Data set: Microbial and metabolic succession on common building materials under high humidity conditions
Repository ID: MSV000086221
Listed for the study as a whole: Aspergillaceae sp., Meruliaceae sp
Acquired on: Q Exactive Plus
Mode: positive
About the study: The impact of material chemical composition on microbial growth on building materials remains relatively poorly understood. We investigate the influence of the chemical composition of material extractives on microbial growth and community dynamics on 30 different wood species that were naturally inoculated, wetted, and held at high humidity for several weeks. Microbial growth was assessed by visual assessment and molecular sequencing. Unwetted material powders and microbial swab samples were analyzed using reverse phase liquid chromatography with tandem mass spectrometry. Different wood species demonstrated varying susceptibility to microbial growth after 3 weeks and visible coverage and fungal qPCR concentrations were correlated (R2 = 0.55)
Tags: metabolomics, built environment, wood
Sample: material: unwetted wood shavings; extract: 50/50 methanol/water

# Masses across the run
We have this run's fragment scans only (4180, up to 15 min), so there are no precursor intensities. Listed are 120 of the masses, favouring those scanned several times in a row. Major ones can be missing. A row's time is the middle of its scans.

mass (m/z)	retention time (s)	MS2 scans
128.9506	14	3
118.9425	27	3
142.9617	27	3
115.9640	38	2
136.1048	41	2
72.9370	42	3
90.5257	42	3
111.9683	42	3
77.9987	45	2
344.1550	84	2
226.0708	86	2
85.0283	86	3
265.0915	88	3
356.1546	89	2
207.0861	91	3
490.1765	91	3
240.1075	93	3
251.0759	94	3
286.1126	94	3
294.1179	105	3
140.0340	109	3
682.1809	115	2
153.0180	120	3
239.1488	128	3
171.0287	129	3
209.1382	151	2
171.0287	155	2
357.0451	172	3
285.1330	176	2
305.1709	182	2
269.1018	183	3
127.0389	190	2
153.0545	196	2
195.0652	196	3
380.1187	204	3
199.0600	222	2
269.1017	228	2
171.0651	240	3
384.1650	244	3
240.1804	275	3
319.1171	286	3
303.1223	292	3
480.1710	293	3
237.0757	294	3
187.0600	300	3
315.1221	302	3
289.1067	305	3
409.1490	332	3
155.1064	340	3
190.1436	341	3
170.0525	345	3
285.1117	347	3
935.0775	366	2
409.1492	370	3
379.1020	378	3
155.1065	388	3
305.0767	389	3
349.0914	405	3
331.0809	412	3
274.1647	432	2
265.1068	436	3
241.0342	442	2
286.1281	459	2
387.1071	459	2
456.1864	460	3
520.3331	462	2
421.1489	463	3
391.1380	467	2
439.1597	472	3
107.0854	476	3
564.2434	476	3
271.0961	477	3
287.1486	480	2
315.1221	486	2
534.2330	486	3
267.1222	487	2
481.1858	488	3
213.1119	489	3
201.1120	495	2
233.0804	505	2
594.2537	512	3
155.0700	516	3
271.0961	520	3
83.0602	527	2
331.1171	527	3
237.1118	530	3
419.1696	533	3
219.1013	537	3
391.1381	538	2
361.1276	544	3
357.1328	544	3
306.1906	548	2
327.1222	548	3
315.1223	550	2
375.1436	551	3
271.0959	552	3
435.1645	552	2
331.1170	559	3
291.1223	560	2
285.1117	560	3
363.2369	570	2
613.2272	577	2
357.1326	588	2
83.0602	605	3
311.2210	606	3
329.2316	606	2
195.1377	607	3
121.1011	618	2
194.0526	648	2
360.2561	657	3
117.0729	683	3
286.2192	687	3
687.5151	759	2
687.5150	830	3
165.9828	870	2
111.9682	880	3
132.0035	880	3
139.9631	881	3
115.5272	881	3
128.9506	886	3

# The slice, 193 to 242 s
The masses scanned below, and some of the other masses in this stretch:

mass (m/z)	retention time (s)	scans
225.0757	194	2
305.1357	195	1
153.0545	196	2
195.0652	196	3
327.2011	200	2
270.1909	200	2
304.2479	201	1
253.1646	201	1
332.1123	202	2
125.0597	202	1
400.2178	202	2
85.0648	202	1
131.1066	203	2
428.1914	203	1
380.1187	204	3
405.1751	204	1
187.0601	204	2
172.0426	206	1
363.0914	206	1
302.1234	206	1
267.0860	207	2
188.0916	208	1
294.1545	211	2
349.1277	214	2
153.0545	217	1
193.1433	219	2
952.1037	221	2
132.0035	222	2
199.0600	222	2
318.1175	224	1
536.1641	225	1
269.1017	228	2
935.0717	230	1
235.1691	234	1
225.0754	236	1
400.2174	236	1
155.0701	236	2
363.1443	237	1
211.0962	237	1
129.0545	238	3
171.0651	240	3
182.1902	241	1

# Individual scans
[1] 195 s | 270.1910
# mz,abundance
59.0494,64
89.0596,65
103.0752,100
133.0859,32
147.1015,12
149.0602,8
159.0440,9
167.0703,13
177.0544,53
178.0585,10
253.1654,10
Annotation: [M+NH4]+ of C11H24O6, probably 2,5,8,11,14-Pentaoxahexadecan-16-ol, COCCOCCOCCOCCOCCO. Class: Organooxygen compounds.
Assigned peaks: 253.1654 C11H25O6+ (loss of NH3); 147.1015 C7H15O3+ (piece *CCOCCOCCOC); 133.0859 C6H13O3+; 103.0752 C5H11O2+ (piece *CCOCCOC); 89.0596 C4H9O2+; 59.0494 C3H7O+
Candidates for C11H24O6 [M+NH4]+, with the chance of each: 2,5,8,11,14-Pentaoxahexadecan-16-ol, COCCOCCOCCOCCOCCO: 87%; something else: 13%

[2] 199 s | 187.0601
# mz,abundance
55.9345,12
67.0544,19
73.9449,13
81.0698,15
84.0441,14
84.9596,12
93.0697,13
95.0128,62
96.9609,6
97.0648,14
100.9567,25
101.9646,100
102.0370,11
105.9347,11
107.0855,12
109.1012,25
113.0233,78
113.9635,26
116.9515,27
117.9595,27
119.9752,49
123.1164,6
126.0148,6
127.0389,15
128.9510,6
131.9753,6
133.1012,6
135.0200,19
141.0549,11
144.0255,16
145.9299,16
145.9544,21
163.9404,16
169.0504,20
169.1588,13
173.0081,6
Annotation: Likely formula C8H10O5 ([M+H]+, ion C8H11O5+). Some main peaks are unassigned, so the spectrum may be mixed.

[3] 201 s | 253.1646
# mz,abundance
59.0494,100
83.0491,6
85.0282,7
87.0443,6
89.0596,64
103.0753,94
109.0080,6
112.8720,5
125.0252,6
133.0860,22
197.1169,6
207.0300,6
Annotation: Appears at about the same time as scan 1, and together they fit one molecule, C11H24O6, as [M+NH4]+ there and [M+H]+ here. Tentative: 2,5,8,11,14-Pentaoxahexadecan-16-ol (C11H24O6, [M+H]+), COCCOCCOCCOCCOCCO, or a close isomer. Compound class: Organic oxygen compounds > Organooxygen compounds.
Assigned peaks: 133.0860 C6H13O3+; 103.0753 C5H11O2+; 89.0596 C4H9O2+; 87.0443 C4H7O2+; 59.0494 C3H7O+

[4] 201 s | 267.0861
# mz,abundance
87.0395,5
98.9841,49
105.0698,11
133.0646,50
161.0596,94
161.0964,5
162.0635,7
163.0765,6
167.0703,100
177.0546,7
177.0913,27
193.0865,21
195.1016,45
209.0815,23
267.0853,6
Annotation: Likely formula C13H14O6 ([M+H]+, ion C13H15O6+).
Assigned peaks: 267.0853 C13H15O6+ (precursor); 209.0815 C11H13O4+ (loss of C2H2O2); 195.1016 C11H15O3+ (loss of C2O3); 193.0865 C11H13O3+ (loss of C2H2O3); 177.0913 C11H13O2+ (loss of C2H2O4); 177.0546 C10H9O3+ (loss of C3H6O3); 167.0703 C9H11O3+; 161.0964 C11H13O+; 161.0596 C10H9O2+; 133.0646 C9H9O+; 105.0698 C8H9+

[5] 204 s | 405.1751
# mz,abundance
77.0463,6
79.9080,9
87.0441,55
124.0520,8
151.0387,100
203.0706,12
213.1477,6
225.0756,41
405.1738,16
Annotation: Best formula C18H28O10 as [M+H]+; not identified further.
Assigned peaks: 405.1738 C18H29O10+ (precursor); 225.0756 C11H13O5+; 213.1477 C12H21O3+; 203.0706 C12H11O3+; 151.0387 C8H7O3+; 87.0441 C4H7O2+

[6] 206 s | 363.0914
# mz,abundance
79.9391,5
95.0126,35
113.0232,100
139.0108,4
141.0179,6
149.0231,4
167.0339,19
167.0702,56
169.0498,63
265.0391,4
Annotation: Tentative composition C14H19O11+.
Assigned peaks: 169.0498 C8H9O4+; 167.0702 C9H11O3+; 167.0339 C8H7O4+; 149.0231 C8H5O3+; 141.0179 C6H5O4+; 113.0232 C5H5O3+; 95.0126 C5H3O2+

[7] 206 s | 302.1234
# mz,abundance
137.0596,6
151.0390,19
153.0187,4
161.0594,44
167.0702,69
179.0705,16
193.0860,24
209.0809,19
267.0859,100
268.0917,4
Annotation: Tentative composition C13H20NO7+.
Assigned peaks: 267.0859 C13H15O6+ (loss of H2O + NH3); 209.0809 C11H13O4+ (loss of C2H7NO3); 193.0860 C11H13O3+; 179.0705 C10H11O3+; 167.0702 C9H11O3+; 161.0594 C10H9O2+; 153.0187 C7H5O4+; 151.0390 C8H7O3+; 137.0596 C8H9O2+

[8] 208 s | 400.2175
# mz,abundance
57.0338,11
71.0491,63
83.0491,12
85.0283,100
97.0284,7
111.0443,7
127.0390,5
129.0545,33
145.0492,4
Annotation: Likely formula C16H30O10 ([M+NH4]+, ion C16H34NO10+).
Assigned peaks: 145.0492 C6H9O4+; 129.0545 C6H9O3+; 127.0390 C6H7O3+; 111.0443 C6H7O2+; 97.0284 C5H5O2+; 85.0283 C4H5O2+; 83.0491 C5H7O+; 71.0491 C4H7O+; 57.0338 C3H5O+
Candidates for C16H30O10 [M+NH4]+, with the chance of each: CCCCOC1OC(COC2OC(C)C(O)C(O)C2O)C(O)C(O)C1O (in silico): 8%; CC1OC(OCC2OC(OC(C)(C)C)C(O)C(O)C2O)C(O)C(O)C1O: 6%; CCCCOC1OC(CO)C(O)C(O)C1OC1OC(C)C(O)C(O)C1O (in silico): 4%; CCC(C)OC1OC(COC2OC(C)C(O)C(O)C2O)C(O)C(O)C1O (in silico): 3%; something else: 79%

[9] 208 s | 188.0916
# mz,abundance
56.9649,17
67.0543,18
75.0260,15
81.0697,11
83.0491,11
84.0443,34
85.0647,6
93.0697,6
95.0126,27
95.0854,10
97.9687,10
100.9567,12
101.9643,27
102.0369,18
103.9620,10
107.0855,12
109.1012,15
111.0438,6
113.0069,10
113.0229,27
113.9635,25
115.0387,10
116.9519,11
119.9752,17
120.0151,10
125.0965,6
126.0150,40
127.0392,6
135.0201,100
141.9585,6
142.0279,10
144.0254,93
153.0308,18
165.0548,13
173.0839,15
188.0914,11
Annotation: Tentative composition C8H14NO4+. The call may need more than this one scan. Some main peaks are unassigned, so the spectrum may be mixed.

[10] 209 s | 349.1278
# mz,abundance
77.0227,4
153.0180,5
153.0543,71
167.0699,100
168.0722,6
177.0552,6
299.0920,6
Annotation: Likely formula C18H20O7 ([M+H]+, ion C18H21O7+). Class: Flavonoids.
Assigned peaks: 299.0920 C17H15O5+; 177.0552 C10H9O3+; 167.0699 C9H11O3+; 153.0543 C8H9O3+; 153.0180 C7H5O4+; 77.0227 C2H5O3+
Candidates for C18H20O7 [M+H]+, with the chance of each: COc1cc(OC)c2c(c1)OC(c1cc(O)c(O)c(OC)c1)C(O)C2: 7%; COc1cc(O)c2c(c1)OC(c1cc(O)c(OC)c(OC)c1)C(O)C2 (in silico): 4%; something else: 89%

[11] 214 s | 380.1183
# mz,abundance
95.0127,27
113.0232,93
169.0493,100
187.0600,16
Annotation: Composition C14H22NO11+; not identified further. Class: Organooxygen compounds.
Assigned peaks: 187.0600 C8H11O5+; 169.0493 C8H9O4+; 113.0232 C5H5O3+; 95.0127 C5H3O2+

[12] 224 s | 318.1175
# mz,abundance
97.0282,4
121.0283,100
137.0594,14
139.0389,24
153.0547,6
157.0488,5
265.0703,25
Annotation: Composition C13H20NO8+; not identified further.
Assigned peaks: 265.0703 C13H13O6+ (loss of 2 H2O + NH3); 157.0488 C7H9O4+; 153.0547 C8H9O3+; 139.0389 C7H7O3+; 137.0594 C8H9O2+; 121.0283 C7H5O2+; 97.0282 C5H5O2+

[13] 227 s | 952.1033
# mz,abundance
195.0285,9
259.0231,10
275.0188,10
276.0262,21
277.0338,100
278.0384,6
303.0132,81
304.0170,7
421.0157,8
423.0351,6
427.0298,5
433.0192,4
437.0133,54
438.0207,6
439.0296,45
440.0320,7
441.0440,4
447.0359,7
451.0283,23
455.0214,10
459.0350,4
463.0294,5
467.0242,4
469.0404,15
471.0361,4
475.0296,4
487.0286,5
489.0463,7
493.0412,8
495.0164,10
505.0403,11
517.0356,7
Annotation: Likely formula C41H26O26 ([M+NH4]+, ion C41H30NO26+). Class: Tannins.
Assigned peaks: 505.0403 C25H13O12+; 493.0412 C24H13O12+; 489.0463 C25H13O11+; 469.0404 C22H13O12+; 441.0440 C21H13O11+; 439.0296 C21H11O11+; 427.0298 C20H11O11+; 423.0351 C21H11O10+; 277.0338 C13H9O7+; 276.0262 C13H8O7+•; 275.0188 C13H7O7+; 259.0231 C13H7O6+; 195.0285 C9H7O5+
Candidates for C41H26O26 [M+NH4]+, with the chance of each: Castalagin, O=C1OCC2OC(=O)c3cc(O)c(O)c(O)c3-c3c(O)c(O)c(O)c4c3C(=O)OC(C2OC(=O)c2cc(O)c(O)c(O)c2-c2c1cc(O)c(O)c2O)C1OC(=O)c2c-4c(O)c(O)c(O)c2C1O: 18%; O=C1OC2C(COC(=O)c3cc(O)c(O)c(O)c3-c3cc1c(O)c(O)c3O)OC(=O)c1cc(O)c(O)c(O)c1-c1c(O)c(O)c(O)c3c1C(=O)OC2C1OC(=O)c2c-3c(O)c(O)c(O)c2C1O: 4%; O=C1OCC2OC(=O)c3cc(O)c(O)c(O)c3-c3c(O)c(O)c(O)c4c3C(=O)OC(C2OC(=O)c2cc(O)c(O)c(O)c2-c2cc1c(O)c(O)c2O)C1OC(=O)c2c-4c(O)c(O)c(O)c2C1O: 3%; something else: 75%

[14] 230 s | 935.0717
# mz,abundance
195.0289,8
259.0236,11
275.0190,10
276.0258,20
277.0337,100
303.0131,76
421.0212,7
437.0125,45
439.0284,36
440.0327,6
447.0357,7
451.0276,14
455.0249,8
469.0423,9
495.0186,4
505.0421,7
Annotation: Tentatively Castalagin, O=C1OCC2OC(=O)c3cc(O)c(O)c(O)c3-c3c(O)c(O)c(O)c4c3C(=O)OC(C2OC(=O)c2cc(O)c(O)c(O)c2-c2c1cc(O)c(O)c2O)C1OC(=O)c2c-4c(O)c(O)c(O)c2C1O or a related isomer (C41H26O26, [M+H]+). Class: Tannins.
Assigned peaks: 505.0421 C25H13O12+; 455.0249 C21H11O12+; 439.0284 C21H11O11+; 277.0337 C13H9O7+; 276.0258 C13H8O7+•; 275.0190 C13H7O7+; 259.0236 C13H7O6+; 195.0289 C9H7O5+
Candidates for C41H26O26 [M+H]+, with the chance of each: Castalagin, O=C1OCC2OC(=O)c3cc(O)c(O)c(O)c3-c3c(O)c(O)c(O)c4c3C(=O)OC(C2OC(=O)c2cc(O)c(O)c(O)c2-c2c1cc(O)c(O)c2O)C1OC(=O)c2c-4c(O)c(O)c(O)c2C1O: 28%; O=C1OCC2OC(=O)c3cc(O)c(O)c(O)c3-c3c(O)c(O)c(O)c4c3C(=O)OC(C2OC(=O)c2cc(O)c(O)c(O)c2-c2cc1c(O)c(O)c2O)C1OC(=O)c2c-4c(O)c(O)c(O)c2C1O: 6%; O=C1OC2C(COC(=O)c3cc(O)c(O)c(O)c3-c3cc1c(O)c(O)c3O)OC(=O)c1cc(O)c(O)c(O)c1-c1c(O)c(O)c(O)c3c1C(=O)OC2C1OC(=O)c2c-3c(O)c(O)c(O)c2C1O: 4%; something else: 62%

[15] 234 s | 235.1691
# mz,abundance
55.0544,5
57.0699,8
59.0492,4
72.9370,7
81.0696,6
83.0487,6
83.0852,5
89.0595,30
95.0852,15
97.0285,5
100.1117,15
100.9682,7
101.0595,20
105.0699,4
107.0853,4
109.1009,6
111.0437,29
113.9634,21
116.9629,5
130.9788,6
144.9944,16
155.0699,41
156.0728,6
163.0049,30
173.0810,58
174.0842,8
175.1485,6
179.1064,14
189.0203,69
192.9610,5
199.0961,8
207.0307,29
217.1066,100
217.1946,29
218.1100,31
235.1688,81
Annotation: Tentative composition C15H23O2+. Some main peaks are unassigned, so the spectrum may be mixed.

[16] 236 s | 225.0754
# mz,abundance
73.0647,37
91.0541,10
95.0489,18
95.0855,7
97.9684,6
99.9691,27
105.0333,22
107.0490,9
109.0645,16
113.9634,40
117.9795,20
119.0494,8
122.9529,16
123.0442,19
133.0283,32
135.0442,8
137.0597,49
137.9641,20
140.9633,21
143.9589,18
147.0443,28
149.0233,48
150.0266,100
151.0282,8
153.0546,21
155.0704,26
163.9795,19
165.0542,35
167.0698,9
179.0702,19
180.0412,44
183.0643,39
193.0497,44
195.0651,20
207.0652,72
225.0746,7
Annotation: Composition C11H13O5+; not identified further.
Assigned peaks: 225.0746 C11H13O5+ (precursor); 207.0652 C11H11O4+ (loss of H2O); 195.0651 C10H11O4+ (loss of CH2O); 193.0497 C10H9O4+ (loss of CH4O); 183.0643 C9H11O4+ (loss of C2H2O); 180.0412 C9H8O4+•; 179.0702 C10H11O3+ (loss of CH2O2); 167.0698 C9H11O3+ (loss of C2H2O2); 165.0542 C9H9O3+ (loss of C2H4O2); 155.0704 C8H11O3+ (loss of C3H2O2); 153.0546 C8H9O3+ (loss of C3H4O2); 149.0233 C8H5O3+ (loss of C3H8O2); 147.0443 C9H7O2+ (loss of C2H6O3); 137.0597 C8H9O2+ (loss of C3H4O3); 135.0442 C8H7O2+ (loss of C3H6O3); 133.0283 C8H5O2+ (loss of C3H8O3); 123.0442 C7H7O2+; 119.0494 C8H7O+; 109.0645 C7H9O+; 107.0490 C7H7O+; 105.0333 C7H5O+; 95.0855 C7H11+; 95.0489 C6H7O+; 91.0541 C7H7+; 73.0647 C4H9O+

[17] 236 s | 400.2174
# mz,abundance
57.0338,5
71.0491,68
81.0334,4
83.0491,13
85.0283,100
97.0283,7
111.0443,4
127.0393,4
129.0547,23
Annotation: Likely formula C16H30O10 ([M+NH4]+, ion C16H34NO10+).
Assigned peaks: 129.0547 C6H9O3+; 127.0393 C6H7O3+; 111.0443 C6H7O2+; 97.0283 C5H5O2+; 85.0283 C4H5O2+; 83.0491 C5H7O+; 81.0334 C5H5O+; 71.0491 C4H7O+; 57.0338 C3H5O+
Candidates for C16H30O10 [M+NH4]+, with the chance of each: CCCCOC1OC(COC2OC(C)C(O)C(O)C2O)C(O)C(O)C1O (in silico): 8%; CC1OC(OCC2OC(OC(C)(C)C)C(O)C(O)C2O)C(O)C(O)C1O: 6%; CCCCOC1OC(CO)C(O)C(O)C1OC1OC(C)C(O)C(O)C1O (in silico): 4%; CCC(C)OC1OC(COC2OC(C)C(O)C(O)C2O)C(O)C(O)C1O (in silico): 3%; something else: 79%

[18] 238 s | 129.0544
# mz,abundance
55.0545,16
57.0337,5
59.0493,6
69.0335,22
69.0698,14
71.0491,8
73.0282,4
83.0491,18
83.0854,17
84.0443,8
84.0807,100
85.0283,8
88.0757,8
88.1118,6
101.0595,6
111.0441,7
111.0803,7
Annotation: Precursor loses CH2O2 to 83.0491, C2H4O2 to 69.0335, C2H2O3 to 55.0545. By mass alone: 111.0441 C6H7O2+, 101.0595 C5H9O2+, 85.0283 C4H5O2+, 84.0443 C4H6NO+, 83.0491 C5H7O+, 71.0491 C4H7O+, 69.0698 C5H9+, 69.0335 C4H5O+, 59.0493 C3H7O+, 57.0337 C3H5O+, 55.0545 C4H7+.

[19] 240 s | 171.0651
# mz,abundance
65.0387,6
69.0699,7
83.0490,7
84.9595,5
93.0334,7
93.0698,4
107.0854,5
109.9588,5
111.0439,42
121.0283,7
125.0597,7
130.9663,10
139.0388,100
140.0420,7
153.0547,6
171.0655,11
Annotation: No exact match. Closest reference: 3,4-Dihydroxymandelic acid, O=C(O)C(O)c1ccc(O)c(O)c1 ([M+H-H2O]+ 167.0339), shifted by +4.0313 (+H4). (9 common, 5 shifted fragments) That gives C8H11O4+. The scaffold is a hypothesis.
Assigned peaks: 171.0655 C8H11O4+ (precursor); 153.0547 C8H9O3+ (loss of H2O); 139.0388 C7H7O3+ (loss of CH4O); 125.0597 C7H9O2+ (loss of CH2O2); 121.0283 C7H5O2+; 111.0439 C6H7O2+ (loss of C2H4O2); 93.0698 C7H9+ (loss of CH2O4); 93.0334 C6H5O+ (loss of C2H6O3); 83.0490 C5H7O+ (loss of C3H4O3); 69.0699 C5H9+; 65.0387 C5H5+

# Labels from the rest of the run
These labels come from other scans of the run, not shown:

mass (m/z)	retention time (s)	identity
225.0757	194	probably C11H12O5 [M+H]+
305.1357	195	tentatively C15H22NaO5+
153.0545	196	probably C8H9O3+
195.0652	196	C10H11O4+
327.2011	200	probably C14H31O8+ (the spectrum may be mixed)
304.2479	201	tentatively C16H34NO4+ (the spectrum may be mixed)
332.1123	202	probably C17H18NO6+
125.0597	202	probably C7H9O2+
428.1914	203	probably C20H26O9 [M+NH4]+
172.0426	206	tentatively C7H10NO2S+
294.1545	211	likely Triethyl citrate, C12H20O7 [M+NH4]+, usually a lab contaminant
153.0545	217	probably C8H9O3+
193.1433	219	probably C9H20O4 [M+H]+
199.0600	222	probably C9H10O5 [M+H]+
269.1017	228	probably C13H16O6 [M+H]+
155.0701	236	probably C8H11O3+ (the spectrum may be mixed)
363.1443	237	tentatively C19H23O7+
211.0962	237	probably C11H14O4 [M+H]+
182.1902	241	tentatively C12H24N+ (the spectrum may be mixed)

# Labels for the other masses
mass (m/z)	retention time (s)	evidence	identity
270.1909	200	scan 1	likely 2,5,8,11,14-Pentaoxahexadecan-16-ol, C11H24O6 [M+NH4]+, usually a lab contaminant
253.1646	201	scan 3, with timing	probably [M+H]+ of the molecule that gives 270.1909 (likely 2,5,8,11,14-Pentaoxahexadecan-16-ol), usually a lab contaminant
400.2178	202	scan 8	probably C16H30O10 [M+NH4]+
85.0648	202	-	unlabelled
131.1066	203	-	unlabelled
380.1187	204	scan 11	C14H22NO11+
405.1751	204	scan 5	probably C18H28O10 [M+H]+
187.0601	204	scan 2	probably C8H10O5 [M+H]+ (the spectrum may be mixed)
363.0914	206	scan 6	tentatively C14H19O11+
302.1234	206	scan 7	tentatively C13H20NO7+
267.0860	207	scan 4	probably C13H14O6 [M+H]+
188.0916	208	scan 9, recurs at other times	tentatively C8H14NO4+ (the spectrum may be mixed) (perhaps background, or a peak's tail)
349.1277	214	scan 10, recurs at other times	probably C18H20O7 [M+H]+ (perhaps background, or a peak's tail)
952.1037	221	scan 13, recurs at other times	probably C41H26O26 [M+NH4]+ (perhaps background, or a peak's tail)
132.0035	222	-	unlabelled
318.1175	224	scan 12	C13H20NO8+
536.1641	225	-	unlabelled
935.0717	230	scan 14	tentatively Castalagin or an isomer, C41H26O26 [M+H]+
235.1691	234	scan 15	tentatively C15H23O2+ (the spectrum may be mixed)
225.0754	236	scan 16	C11H13O5+
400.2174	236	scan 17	probably C16H30O10 [M+NH4]+
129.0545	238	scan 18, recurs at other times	unlabelled (perhaps background, or a peak's tail)
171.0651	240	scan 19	C8H11O4+

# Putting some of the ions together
- At 200 s, 2 masses probably come from one molecule, likely 2,5,8,11,14-Pentaoxahexadecan-16-ol (C11H24O6), usually a lab contaminant: 270.1909 [M+NH4]+ and 253.1646 [M+H]+.